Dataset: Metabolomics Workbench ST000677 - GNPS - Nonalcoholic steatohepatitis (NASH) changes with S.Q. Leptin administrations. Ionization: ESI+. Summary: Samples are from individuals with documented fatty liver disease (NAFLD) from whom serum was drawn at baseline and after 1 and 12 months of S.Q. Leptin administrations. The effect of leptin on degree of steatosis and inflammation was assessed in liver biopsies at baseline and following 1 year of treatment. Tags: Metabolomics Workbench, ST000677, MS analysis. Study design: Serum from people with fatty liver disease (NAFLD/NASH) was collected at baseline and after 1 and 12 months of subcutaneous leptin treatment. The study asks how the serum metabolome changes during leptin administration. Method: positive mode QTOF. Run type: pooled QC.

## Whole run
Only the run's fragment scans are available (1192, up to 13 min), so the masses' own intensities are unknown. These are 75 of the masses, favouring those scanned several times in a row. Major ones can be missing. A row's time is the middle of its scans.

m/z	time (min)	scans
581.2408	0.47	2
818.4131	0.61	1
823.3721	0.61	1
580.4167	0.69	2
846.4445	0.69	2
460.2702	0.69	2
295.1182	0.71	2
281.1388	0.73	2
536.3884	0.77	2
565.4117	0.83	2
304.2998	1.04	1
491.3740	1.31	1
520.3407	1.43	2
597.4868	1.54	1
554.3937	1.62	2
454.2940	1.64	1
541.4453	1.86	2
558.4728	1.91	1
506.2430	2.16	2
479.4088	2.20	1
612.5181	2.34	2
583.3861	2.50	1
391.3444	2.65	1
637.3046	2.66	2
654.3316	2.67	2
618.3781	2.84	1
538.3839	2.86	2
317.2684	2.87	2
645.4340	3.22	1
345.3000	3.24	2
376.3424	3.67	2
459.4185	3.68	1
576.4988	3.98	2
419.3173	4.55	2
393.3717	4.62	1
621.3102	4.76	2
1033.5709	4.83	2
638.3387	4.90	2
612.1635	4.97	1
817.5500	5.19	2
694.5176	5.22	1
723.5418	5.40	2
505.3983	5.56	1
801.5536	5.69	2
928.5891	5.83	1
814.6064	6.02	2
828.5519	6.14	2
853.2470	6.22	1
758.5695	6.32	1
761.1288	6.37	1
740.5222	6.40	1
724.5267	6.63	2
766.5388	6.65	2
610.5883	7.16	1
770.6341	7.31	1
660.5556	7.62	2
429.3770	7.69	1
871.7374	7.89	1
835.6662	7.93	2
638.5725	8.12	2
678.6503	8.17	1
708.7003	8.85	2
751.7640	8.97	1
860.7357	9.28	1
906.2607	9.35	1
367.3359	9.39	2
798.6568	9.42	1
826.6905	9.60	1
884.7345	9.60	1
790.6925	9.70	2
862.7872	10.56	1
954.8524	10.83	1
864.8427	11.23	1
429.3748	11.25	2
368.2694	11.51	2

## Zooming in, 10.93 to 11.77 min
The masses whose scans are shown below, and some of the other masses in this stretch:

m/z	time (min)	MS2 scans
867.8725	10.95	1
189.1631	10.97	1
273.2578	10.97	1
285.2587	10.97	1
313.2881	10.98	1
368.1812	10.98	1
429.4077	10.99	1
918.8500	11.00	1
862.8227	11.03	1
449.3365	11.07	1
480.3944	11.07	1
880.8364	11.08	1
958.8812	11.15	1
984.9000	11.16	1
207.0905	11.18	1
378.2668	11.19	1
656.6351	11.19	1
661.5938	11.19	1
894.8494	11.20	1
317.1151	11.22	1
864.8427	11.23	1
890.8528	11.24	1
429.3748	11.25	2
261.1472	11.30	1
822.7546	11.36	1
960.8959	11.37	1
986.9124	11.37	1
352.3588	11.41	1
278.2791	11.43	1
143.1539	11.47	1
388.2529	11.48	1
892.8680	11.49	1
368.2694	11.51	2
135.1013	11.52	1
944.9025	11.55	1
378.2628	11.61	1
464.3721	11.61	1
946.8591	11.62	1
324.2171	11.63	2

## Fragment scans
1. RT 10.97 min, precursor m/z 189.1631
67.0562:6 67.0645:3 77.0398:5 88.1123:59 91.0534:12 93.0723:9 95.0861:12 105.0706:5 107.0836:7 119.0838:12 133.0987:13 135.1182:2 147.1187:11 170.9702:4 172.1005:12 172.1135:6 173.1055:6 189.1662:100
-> Fragments with one fitting formula: 105.0706 C8H9+, 95.0861 C7H11+, 91.0534 C7H7+. No formula scored well. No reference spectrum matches.

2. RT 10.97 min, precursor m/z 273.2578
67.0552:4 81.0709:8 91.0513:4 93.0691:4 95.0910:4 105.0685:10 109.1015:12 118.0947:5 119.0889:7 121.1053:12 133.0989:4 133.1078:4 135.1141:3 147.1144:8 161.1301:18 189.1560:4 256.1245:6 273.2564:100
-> Best ion formula, uncertain: C20H33+.

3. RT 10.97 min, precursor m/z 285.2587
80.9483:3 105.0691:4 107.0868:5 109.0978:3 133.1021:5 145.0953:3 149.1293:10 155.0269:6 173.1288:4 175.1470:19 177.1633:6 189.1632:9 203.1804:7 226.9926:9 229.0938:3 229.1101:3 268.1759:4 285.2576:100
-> Best ion formula, uncertain: C21H33+.

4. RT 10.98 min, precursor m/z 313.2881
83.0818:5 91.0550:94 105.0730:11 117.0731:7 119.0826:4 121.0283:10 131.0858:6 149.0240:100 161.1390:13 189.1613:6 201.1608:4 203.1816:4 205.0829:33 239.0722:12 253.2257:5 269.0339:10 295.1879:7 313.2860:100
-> Fragments with one fitting formula: 131.0858 C10H11+, 91.0550 C7H7+. No formula scored well. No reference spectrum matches.

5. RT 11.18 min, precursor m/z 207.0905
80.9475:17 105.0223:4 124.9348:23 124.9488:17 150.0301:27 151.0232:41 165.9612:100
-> Likely inorganic or metal-containing ion.

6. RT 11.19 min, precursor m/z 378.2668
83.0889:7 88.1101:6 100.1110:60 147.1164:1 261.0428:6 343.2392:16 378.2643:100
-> Fragments with one fitting formula: 100.1110 C6H14N+. Tentative formulas, best first: C19H40NO4S+ 0.16. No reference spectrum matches.

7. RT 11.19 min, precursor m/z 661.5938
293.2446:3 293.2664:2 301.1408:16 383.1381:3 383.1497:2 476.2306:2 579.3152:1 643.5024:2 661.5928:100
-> Best ion formula, uncertain: C44H78NaO2+. This ion alone may not settle the call.

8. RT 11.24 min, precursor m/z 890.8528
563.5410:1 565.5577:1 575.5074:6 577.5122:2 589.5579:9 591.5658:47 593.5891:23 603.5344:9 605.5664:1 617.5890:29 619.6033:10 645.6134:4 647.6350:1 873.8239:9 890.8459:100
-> The ion is C57H112NO5+. Class: Glycerolipids.
Assigned peaks: 890.8459: C57H112NO5+ (precursor); 873.8239: C57H109O5+ (NH3 lost); 645.6134: C43H81O3+; 619.6033: C41H79O3+; 617.5890: C41H77O3+; 593.5891: C39H77O3+; 589.5579: C39H73O3+

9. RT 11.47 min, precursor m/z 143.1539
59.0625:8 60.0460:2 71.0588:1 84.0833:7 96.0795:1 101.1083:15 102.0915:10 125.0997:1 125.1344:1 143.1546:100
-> Best ion formula, uncertain: C8H19N2+. This spectrum alone may not be enough to confirm it.

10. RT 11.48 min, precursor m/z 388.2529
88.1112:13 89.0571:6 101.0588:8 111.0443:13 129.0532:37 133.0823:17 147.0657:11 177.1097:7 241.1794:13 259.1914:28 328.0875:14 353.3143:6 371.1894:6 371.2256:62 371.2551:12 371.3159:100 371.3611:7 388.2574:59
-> Precursor loses NH3 to 371.2256. Fragments with one fitting formula: 111.0443 C6H7O2+, 88.1112 C5H14N+. No formula scored well. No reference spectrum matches.

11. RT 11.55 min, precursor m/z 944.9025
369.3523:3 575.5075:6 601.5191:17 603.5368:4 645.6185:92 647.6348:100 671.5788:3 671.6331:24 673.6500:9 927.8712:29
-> Best ion formula, uncertain: C61H118NO5+.
Assigned peaks: 927.8712: C61H115O5+ (NH3 lost); 673.6500: C45H85O3+; 671.6331: C45H83O3+; 647.6348: C43H83O3+; 645.6185: C43H81O3+

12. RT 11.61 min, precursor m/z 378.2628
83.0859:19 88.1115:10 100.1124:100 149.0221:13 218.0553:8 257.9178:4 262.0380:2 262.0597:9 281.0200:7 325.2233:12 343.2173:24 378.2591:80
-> Fragments with one fitting formula: 100.1124 C6H14N+, 88.1115 C5H14N+, 83.0859 C6H11+. Tentative formulas, best first: C22H36NO4+ 0.29. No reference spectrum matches.

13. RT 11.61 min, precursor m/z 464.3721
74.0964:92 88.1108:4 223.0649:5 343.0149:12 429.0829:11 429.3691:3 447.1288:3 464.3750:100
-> Best ion formula, uncertain: C28H50NO4+. Class: Steroids and steroid derivatives.
Assigned peaks: 464.3750: C28H50NO4+ (precursor); 74.0964: C4H12N+

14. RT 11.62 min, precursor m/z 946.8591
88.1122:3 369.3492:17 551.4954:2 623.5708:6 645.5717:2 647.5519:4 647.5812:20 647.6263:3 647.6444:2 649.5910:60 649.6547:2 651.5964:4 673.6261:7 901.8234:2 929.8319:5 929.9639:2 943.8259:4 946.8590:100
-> Best ion formula, uncertain: C63H112NO4+.
Assigned peaks: 946.8590: C63H112NO4+ (precursor); 929.8319: C63H109O4+ (NH3 lost); 673.6261: C48H81O+; 649.5910: C45H77O2+; 647.5812: C41H77NO4+•; 369.3492: C27H45+

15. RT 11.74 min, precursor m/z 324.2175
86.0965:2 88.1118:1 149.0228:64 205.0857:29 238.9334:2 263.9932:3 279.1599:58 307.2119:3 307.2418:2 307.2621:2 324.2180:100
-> Best ion formula, uncertain: C18H30NO4+. This spectrum alone may not be enough to confirm it.
Candidates for C18H26O4 [M+NH4]+, with the chance of each: Dipentyl phthalate, CCCCCOC(=O)c1ccccc1C(=O)OCCCCC (28%); not listed (72%)
Assigned peaks: 324.2180: C18H30NO4+ (precursor); 279.1599: C16H23O4+ (C2H7N lost); 149.0228: C8H5O3+

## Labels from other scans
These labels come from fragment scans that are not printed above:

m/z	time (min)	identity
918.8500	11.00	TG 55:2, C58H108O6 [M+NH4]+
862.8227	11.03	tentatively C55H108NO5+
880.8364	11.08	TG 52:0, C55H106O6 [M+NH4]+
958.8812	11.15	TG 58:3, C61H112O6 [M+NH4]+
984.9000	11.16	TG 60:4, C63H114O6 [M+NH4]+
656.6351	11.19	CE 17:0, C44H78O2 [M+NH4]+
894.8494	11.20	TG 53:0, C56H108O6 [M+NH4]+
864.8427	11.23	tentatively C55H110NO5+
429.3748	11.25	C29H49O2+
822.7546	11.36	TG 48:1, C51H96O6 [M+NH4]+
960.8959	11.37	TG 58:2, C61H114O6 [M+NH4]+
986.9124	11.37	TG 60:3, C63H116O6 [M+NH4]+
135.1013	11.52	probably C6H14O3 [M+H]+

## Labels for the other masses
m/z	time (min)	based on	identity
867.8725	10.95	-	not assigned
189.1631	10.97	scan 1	not assigned
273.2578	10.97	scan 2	tentatively C20H33+
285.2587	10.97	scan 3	tentatively C21H33+
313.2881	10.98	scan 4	not assigned
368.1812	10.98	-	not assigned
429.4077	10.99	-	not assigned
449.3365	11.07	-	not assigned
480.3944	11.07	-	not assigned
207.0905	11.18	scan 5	probably an inorganic or metal-containing ion
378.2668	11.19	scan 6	not assigned
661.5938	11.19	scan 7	tentatively C44H78NaO2+
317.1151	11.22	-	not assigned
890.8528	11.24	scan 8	C57H112NO5+
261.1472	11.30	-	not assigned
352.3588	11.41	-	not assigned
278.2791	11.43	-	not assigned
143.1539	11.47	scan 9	tentatively C8H19N2+
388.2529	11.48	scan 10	not assigned
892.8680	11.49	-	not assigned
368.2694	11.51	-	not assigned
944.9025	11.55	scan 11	tentatively C61H118NO5+
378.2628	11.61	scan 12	not assigned
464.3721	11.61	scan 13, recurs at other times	tentatively C28H50NO4+ (perhaps background, or a peak's tail)
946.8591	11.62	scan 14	tentatively C63H112NO4+
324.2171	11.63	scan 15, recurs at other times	tentatively C18H30NO4+ (perhaps background, or a peak's tail)